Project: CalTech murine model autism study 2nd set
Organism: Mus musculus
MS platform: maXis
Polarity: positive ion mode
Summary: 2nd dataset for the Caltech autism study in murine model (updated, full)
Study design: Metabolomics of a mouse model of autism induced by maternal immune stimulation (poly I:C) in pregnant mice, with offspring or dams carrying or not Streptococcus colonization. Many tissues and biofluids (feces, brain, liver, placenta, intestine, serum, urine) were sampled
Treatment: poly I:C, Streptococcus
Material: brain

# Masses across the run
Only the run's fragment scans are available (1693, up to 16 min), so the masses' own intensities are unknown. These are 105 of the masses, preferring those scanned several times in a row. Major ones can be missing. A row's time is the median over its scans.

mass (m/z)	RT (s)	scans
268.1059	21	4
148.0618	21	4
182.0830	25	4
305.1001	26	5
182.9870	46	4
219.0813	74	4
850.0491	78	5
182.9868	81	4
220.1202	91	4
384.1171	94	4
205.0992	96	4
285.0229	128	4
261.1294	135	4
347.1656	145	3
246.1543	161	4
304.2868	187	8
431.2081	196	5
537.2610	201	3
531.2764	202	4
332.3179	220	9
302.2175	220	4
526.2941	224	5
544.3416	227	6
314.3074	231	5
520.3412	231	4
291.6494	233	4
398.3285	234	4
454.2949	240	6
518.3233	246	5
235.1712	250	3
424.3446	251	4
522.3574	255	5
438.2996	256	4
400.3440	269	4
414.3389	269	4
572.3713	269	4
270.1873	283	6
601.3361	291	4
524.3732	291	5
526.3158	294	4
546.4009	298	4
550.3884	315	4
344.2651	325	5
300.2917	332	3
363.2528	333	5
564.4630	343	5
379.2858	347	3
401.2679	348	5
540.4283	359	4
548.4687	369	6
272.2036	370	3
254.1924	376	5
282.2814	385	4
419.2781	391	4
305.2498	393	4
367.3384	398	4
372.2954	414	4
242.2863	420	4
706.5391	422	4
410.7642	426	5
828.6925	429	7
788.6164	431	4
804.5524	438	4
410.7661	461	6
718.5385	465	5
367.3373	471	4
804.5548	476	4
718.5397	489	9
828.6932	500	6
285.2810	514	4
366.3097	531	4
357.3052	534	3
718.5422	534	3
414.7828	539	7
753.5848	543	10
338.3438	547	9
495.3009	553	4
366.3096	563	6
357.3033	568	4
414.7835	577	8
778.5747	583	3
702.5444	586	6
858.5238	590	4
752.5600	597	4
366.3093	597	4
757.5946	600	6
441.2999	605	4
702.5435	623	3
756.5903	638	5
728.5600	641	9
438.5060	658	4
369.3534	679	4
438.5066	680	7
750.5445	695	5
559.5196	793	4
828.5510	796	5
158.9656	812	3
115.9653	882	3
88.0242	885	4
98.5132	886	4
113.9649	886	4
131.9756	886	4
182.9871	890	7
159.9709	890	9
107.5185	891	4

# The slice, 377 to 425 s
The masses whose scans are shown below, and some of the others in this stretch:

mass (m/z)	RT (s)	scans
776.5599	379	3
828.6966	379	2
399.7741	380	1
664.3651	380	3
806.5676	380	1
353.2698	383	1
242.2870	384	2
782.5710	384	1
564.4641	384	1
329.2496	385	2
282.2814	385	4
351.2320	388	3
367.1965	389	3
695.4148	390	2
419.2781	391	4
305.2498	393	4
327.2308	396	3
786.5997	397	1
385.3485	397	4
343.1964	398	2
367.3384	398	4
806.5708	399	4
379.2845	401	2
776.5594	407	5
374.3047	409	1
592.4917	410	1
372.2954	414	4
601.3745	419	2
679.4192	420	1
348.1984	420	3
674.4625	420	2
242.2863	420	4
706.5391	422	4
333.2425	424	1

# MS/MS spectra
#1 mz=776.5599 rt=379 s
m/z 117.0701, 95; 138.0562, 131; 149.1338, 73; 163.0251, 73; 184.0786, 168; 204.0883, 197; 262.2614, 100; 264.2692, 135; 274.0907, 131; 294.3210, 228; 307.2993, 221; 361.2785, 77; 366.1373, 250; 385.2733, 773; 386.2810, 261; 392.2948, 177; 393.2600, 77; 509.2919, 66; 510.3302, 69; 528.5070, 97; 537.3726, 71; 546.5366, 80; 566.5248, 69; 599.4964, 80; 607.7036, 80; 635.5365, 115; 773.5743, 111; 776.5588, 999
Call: Ion formula C45H79NO7P+; adduct and structure open. (p = 0.94). Likely class: Glycerophospholipids.
Assigned peaks:
m/z 117.0701 C9H9+
m/z 138.0562 C7H8NO2+
m/z 149.1338 C11H17+
m/z 184.0786 C12H10NO+
m/z 264.2692 C18H34N+
m/z 274.0907 C18H12NO2+
m/z 294.3210 C20H40N+
m/z 307.2993 C21H39O+
m/z 361.2785 C23H37O3+
m/z 386.2810 C21H41NO3P+
m/z 537.3726 C31H54O5P+
m/z 776.5588 C45H79NO7P+ (precursor)

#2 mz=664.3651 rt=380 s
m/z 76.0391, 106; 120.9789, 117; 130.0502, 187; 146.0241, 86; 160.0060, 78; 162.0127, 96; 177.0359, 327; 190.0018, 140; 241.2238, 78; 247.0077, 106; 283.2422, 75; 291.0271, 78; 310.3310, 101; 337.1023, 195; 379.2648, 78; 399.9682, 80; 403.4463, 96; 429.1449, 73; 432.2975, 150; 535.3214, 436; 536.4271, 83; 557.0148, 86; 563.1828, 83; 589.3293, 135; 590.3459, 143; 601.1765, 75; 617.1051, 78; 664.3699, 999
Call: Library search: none. No formula scored well. Mass differences fit C5H7NO3 to 535.3214. Small ions: 76.0391 C2H6NO2+.

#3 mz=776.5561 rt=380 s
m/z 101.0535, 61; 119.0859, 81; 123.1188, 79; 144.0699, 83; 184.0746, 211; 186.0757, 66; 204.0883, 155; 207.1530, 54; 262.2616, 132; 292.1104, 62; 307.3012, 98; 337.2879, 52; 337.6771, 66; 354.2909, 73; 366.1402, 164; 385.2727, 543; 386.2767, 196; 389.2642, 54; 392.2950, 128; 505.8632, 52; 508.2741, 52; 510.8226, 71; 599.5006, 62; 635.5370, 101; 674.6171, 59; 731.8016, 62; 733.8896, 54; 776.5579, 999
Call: Best ion formula, uncertain: C45H79NO7P+. (p = 0.74). Likely class: Glycerophospholipids.
Assigned peaks:
m/z 119.0859 C9H11+
m/z 123.1188 C9H15+
m/z 184.0746 C5H15NO4P+
m/z 186.0757 C8H12NO4+
m/z 292.1104 C15H19NO3P+
m/z 307.3012 C21H39O+
m/z 337.2879 C18H42O3P+
m/z 776.5579 C45H79NO7P+ (precursor)

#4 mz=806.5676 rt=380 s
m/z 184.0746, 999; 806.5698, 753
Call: Lipid: PC 38:6 (C46H80NO8P, [M+H]+). Only the total of carbons and double bonds is known.
Assigned peaks:
m/z 184.0746 C5H15NO4P+
m/z 806.5698 C46H81NO8P+ (precursor)

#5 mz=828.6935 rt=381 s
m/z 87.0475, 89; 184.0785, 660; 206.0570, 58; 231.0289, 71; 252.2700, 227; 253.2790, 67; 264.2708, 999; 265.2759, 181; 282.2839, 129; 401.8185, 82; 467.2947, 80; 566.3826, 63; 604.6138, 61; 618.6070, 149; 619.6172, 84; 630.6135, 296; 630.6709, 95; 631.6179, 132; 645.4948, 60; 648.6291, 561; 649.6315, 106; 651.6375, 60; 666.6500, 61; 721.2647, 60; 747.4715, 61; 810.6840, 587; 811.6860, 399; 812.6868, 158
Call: Likely formula C48H93NO9 ([M+H]+, ion C48H94NO9+). (p = 0.94). Likely class: Sphingolipids.
Structure candidates for C48H93NO9 [M+H]+, most likely first:
CCCCCCCCCCCCCC=CC(O)C(COC1OC(CO)C(O)C(O)C1O)NC(=O)OCCCCCCCCCCCCCCCCCCCCCCC: 21%
other: 79%
Assigned peaks:
m/z 184.0785 C12H10NO+
m/z 252.2700 C17H34N+
m/z 264.2708 C18H34N+
m/z 282.2839 C18H36NO+
m/z 604.6138 C40H78NO2+
m/z 619.6172 C45H79+
m/z 630.6135 C38H80NO5+
m/z 645.4948 C36H69O9+
m/z 648.6291 C42H82NO3+
m/z 651.6375 C42H83O4+
m/z 666.6500 C42H84NO4+
m/z 810.6840 C48H92NO8+

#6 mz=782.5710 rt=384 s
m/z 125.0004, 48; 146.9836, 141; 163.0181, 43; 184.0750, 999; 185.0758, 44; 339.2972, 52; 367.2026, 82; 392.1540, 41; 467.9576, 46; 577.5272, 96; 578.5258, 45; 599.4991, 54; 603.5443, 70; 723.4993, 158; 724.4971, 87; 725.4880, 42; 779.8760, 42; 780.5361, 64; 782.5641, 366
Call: Ion formula C42H82NNaO8P+; adduct and structure open. (p = 0.97). Likely class: Glycerophospholipids.
Assigned peaks:
m/z 146.9836 C2H5NaO4P+
m/z 603.5443 C39H71O4+
m/z 723.4993 C39H73NaO8P+
m/z 724.4971 C38H72NNaO8P+

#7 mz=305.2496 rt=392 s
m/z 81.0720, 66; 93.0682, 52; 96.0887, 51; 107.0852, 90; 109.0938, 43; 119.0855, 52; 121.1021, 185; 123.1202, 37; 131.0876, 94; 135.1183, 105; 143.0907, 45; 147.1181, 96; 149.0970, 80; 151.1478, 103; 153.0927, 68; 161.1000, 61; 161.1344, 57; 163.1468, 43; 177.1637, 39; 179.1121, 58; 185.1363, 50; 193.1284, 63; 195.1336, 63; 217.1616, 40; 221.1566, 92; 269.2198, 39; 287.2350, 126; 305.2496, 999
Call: Ion formula C20H33O2+; adduct and structure open. (p = 0.99).
Assigned peaks:
m/z 81.0720 C6H9+
m/z 107.0852 C8H11+
m/z 119.0855 C9H11+
m/z 121.1021 C9H13+
m/z 131.0876 C10H11+
m/z 135.1183 C10H15+
m/z 147.1181 C11H15+
m/z 149.0970 C10H13O+
m/z 151.1478 C11H19+
m/z 153.0927 C9H13O2+
m/z 161.1344 C12H17+
m/z 177.1637 C13H21+
m/z 217.1616 C15H21O+
m/z 221.1566 C14H21O2+
m/z 305.2496 C20H33O2+ (precursor)

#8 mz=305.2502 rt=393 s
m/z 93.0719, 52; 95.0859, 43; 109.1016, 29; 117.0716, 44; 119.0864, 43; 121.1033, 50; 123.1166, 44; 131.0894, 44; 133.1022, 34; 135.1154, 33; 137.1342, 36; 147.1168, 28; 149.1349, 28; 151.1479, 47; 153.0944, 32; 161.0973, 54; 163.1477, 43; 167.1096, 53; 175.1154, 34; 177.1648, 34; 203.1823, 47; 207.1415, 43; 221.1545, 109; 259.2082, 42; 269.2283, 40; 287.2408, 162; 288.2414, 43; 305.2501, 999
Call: Ion formula C20H33O2+; adduct and structure open. (p = 1.00). Likely class: Fatty Acyls.
Assigned peaks:
m/z 93.0719 C7H9+
m/z 95.0859 C7H11+
m/z 109.1016 C8H13+
m/z 117.0716 C9H9+
m/z 119.0864 C9H11+
m/z 121.1033 C9H13+
m/z 123.1166 C9H15+
m/z 133.1022 C10H13+
m/z 137.1342 C10H17+
m/z 147.1168 C11H15+
m/z 149.1349 C11H17+
m/z 151.1479 C11H19+
m/z 161.0973 C11H13O+
m/z 167.1096 C10H15O2+
m/z 177.1648 C13H21+
m/z 203.1823 C15H23+
m/z 207.1415 C13H19O2+
m/z 221.1545 C14H21O2+
m/z 259.2082 C18H27O+
m/z 269.2283 C20H29+
m/z 287.2408 C20H31O+
m/z 305.2501 C20H33O2+ (precursor)

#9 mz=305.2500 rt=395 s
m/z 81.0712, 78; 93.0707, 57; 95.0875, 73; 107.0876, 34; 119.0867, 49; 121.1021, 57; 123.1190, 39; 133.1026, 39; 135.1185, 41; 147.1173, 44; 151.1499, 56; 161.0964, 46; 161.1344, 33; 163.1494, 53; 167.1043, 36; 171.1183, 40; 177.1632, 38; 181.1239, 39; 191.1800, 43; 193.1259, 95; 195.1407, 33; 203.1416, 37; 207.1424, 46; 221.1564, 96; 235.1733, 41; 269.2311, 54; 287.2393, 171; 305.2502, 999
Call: Ion formula C20H33O2+; adduct and structure open. (p = 0.99). Likely class: Fatty Acyls.
Assigned peaks:
m/z 81.0712 C6H9+
m/z 93.0707 C7H9+
m/z 95.0875 C7H11+
m/z 107.0876 C8H11+
m/z 119.0867 C9H11+
m/z 121.1021 C9H13+
m/z 123.1190 C9H15+
m/z 133.1026 C10H13+
m/z 135.1185 C10H15+
m/z 147.1173 C11H15+
m/z 151.1499 C11H19+
m/z 161.0964 C11H13O+
m/z 161.1344 C12H17+
m/z 163.1494 C12H19+
m/z 181.1239 C11H17O2+
m/z 191.1800 C14H23+
m/z 193.1259 C12H17O2+
m/z 195.1407 C12H19O2+
m/z 221.1564 C14H21O2+
m/z 235.1733 C15H23O2+
m/z 269.2311 C20H29+
m/z 287.2393 C20H31O+
m/z 305.2502 C20H33O2+ (precursor)

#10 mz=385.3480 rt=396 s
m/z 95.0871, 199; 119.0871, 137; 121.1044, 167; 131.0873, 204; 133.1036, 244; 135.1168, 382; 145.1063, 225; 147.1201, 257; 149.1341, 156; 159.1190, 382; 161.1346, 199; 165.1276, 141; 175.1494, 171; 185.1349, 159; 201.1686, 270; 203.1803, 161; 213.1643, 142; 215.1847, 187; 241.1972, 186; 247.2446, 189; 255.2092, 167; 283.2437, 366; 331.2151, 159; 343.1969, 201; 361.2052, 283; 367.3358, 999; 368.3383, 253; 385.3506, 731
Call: Ion formula C27H45O+; adduct and structure open. (p = 1.00). Likely class: Steroids and steroid derivatives.
Assigned peaks:
m/z 95.0871 C7H11+
m/z 119.0871 C9H11+
m/z 131.0873 C10H11+
m/z 133.1036 C10H13+
m/z 135.1168 C10H15+
m/z 149.1341 C11H17+
m/z 159.1190 C12H15+
m/z 161.1346 C12H17+
m/z 165.1276 C11H17O+
m/z 175.1494 C13H19+
m/z 185.1349 C14H17+
m/z 203.1803 C15H23+
m/z 213.1643 C16H21+
m/z 241.1972 C18H25+
m/z 247.2446 C18H31+
m/z 283.2437 C21H31+
m/z 367.3358 C27H43+
m/z 385.3506 C27H45O+ (precursor)

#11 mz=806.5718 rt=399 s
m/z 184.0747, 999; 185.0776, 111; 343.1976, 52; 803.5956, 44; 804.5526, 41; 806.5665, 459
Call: [M+H]+ of PC 38:6, C46H80NO8P (rule-based lipid annotation). Sum composition; the individual chains are not resolved.
Assigned peaks:
m/z 184.0747 C5H15NO4P+

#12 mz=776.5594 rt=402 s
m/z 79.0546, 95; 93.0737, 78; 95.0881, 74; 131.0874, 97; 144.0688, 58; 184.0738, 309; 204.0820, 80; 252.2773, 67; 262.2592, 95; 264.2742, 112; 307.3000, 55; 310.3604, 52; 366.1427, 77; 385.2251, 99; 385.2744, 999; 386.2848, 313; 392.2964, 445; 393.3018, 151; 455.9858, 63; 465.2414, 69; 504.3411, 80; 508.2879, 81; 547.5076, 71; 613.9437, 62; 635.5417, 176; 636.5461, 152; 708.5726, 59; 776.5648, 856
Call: Ion formula C45H79NO7P+; adduct and structure open. (p = 0.97).
Assigned peaks:
m/z 79.0546 C6H7+
m/z 95.0881 C7H11+
m/z 131.0874 C10H11+
m/z 184.0738 C5H15NO4P+
m/z 307.3000 C21H39O+
m/z 465.2414 C25H38O6P+
m/z 508.2879 C27H43NO6P+
m/z 776.5648 C45H79NO7P+ (precursor)

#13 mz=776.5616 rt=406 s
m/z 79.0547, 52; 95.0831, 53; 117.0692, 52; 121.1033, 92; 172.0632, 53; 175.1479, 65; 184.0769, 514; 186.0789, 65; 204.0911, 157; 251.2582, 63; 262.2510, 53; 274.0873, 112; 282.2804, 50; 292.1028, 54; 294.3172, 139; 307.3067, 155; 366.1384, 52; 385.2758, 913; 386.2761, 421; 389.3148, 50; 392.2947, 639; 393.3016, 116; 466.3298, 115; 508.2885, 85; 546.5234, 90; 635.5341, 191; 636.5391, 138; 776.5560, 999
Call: Ion formula C45H79NO7P+; adduct and structure open. (p = 0.97). Likely class: Glycerophospholipids.
Assigned peaks:
m/z 79.0547 C6H7+
m/z 117.0692 C9H9+
m/z 121.1033 C9H13+
m/z 172.0632 C7H10NO4+
m/z 175.1479 C13H19+
m/z 184.0769 C12H10NO+
m/z 282.2804 C18H36NO+
m/z 294.3172 C20H40N+
m/z 393.3016 C24H41O4+
m/z 466.3298 C23H49NO6P+
m/z 508.2885 C27H43NO6P+

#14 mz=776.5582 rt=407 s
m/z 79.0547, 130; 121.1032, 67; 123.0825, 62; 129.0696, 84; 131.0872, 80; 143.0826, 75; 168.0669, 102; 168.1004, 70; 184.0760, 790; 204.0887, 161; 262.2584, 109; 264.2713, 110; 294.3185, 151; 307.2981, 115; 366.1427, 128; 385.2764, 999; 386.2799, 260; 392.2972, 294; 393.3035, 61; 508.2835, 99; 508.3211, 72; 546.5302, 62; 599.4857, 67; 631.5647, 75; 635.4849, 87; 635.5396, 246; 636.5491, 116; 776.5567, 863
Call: Ion formula C45H79NO7P+; adduct and structure open. (p = 0.97). Likely class: Glycerophospholipids.
Assigned peaks:
m/z 79.0547 C6H7+
m/z 121.1032 C9H13+
m/z 123.0825 C8H11O+
m/z 129.0696 C10H9+
m/z 131.0872 C10H11+
m/z 168.0669 C8H10NO3+
m/z 264.2713 C18H34N+
m/z 294.3185 C20H40N+
m/z 508.2835 C27H43NO6P+
m/z 508.3211 C28H47NO5P+
m/z 546.5302 C36H68NO2+
m/z 635.4849 C38H68O5P+
m/z 636.5491 C39H75NO3P+

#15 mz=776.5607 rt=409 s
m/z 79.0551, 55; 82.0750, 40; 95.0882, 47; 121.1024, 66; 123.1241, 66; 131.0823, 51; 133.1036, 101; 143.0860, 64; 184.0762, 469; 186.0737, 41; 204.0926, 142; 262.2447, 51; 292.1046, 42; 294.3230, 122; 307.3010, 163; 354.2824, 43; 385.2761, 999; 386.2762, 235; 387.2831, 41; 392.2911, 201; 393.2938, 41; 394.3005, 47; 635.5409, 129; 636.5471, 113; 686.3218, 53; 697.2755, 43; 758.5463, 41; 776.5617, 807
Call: Ion formula C45H79NO7P+; adduct and structure open. (p = 1.00). Likely class: Glycerophospholipids.
Assigned peaks:
m/z 79.0551 C6H7+
m/z 121.1024 C9H13+
m/z 133.1036 C10H13+
m/z 143.0860 C11H11+
m/z 307.3010 C21H39O+
m/z 394.3005 C23H40NO4+
m/z 758.5463 C45H77NO6P+
m/z 776.5617 C45H79NO7P+ (precursor)

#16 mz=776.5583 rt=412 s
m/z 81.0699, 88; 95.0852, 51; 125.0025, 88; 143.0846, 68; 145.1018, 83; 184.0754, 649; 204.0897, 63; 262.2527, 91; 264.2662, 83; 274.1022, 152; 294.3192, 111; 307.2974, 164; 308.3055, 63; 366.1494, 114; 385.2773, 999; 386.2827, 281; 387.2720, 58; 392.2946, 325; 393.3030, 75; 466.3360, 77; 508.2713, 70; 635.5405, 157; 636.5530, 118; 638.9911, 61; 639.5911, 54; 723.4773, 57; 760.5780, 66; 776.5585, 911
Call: Ion formula C45H79NO7P+; adduct and structure open. (p = 1.00). Likely class: Glycerophospholipids.
Assigned peaks:
m/z 81.0699 C6H9+
m/z 95.0852 C7H11+
m/z 125.0025 C2H6O4P+
m/z 145.1018 C11H13+
m/z 262.2527 C18H32N+
m/z 294.3192 C20H40N+
m/z 393.3030 C24H41O4+
m/z 636.5530 C39H75NO3P+
m/z 776.5585 C45H79NO7P+ (precursor)

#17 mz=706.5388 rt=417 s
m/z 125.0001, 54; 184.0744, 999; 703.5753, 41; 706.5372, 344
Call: PC 30:0, C38H76NO8P, [M+H]+; phosphatidylcholine by its class-specific fragments. Sum composition; the individual chains are not resolved.
Assigned peaks:
m/z 125.0001 C2H6O4P+
m/z 184.0744 C5H15NO4P+
m/z 706.5372 C38H77NO8P+ (precursor)

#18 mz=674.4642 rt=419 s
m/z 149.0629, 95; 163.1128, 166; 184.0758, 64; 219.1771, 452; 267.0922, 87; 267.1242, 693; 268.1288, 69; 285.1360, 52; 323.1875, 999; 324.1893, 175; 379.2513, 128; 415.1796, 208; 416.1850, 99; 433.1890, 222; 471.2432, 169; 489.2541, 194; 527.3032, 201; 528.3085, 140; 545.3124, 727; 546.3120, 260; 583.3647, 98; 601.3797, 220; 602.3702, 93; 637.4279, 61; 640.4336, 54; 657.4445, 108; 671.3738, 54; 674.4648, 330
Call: Ion formula C39H64NO8+; adduct and structure open. (p = 0.94). Likely class: Benzene and substituted derivatives.
Assigned peaks:
m/z 163.1128 C11H15O+
m/z 184.0758 C12H10NO+
m/z 219.1771 C15H23O+
m/z 267.1242 C14H19O5+
m/z 285.1360 C14H21O6+
m/z 323.1875 C18H27O5+
m/z 379.2513 C22H35O5+
m/z 433.1890 C23H29O8+
m/z 489.2541 C27H37O8+
m/z 545.3124 C31H45O8+
m/z 546.3120 C30H44NO8+
m/z 601.3797 C35H53O8+
m/z 602.3702 C34H52NO8+
m/z 657.4445 C39H61O8+
m/z 674.4648 C39H64NO8+ (precursor)

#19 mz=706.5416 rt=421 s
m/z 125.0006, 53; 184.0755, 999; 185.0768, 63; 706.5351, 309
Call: PC 30:0, C38H76NO8P, [M+H]+; phosphatidylcholine by its class-specific fragments. Sum composition; the individual chains are not resolved.
Assigned peaks:
m/z 125.0006 C2H6O4P+

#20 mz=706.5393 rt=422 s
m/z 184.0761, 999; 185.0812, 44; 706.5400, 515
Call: PC 30:0, C38H76NO8P, [M+H]+; phosphatidylcholine by its class-specific fragments.

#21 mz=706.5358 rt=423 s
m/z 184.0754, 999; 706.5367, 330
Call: Likely formula C38H76NO8P ([M+H]+, ion C38H77NO8P+). (p = 0.98) Likely class: Glycerophospholipids.

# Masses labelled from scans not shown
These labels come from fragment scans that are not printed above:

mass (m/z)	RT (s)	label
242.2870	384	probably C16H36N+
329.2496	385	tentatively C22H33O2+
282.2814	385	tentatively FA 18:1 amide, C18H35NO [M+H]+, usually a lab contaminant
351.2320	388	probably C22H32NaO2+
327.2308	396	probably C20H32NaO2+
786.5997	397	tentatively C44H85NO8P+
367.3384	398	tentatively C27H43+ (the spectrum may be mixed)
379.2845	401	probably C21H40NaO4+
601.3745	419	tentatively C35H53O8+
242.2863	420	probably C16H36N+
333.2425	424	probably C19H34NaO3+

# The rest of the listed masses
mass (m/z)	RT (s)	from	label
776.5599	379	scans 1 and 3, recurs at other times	C45H79NO7P+ (perhaps background, or a peak's tail)
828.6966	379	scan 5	probably C48H93NO9 [M+H]+
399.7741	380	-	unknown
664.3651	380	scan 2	unknown
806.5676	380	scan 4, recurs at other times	PC 38:6, C46H80NO8P [M+H]+ (perhaps background, or a peak's tail)
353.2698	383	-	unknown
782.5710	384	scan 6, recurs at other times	C42H82NNaO8P+ (perhaps background, or a peak's tail)
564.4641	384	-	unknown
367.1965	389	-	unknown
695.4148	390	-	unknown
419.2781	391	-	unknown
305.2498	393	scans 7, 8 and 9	C20H33O2+
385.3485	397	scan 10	C27H45O+
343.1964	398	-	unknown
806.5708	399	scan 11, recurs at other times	PC 38:6, C46H80NO8P [M+H]+ (perhaps background, or a peak's tail)
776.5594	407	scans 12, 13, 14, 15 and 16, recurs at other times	C45H79NO7P+ (perhaps background, or a peak's tail)
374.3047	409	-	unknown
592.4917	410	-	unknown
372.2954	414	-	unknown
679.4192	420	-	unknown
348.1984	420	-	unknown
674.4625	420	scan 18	C39H64NO8+
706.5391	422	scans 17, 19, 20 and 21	PC 30:0, C38H76NO8P [M+H]+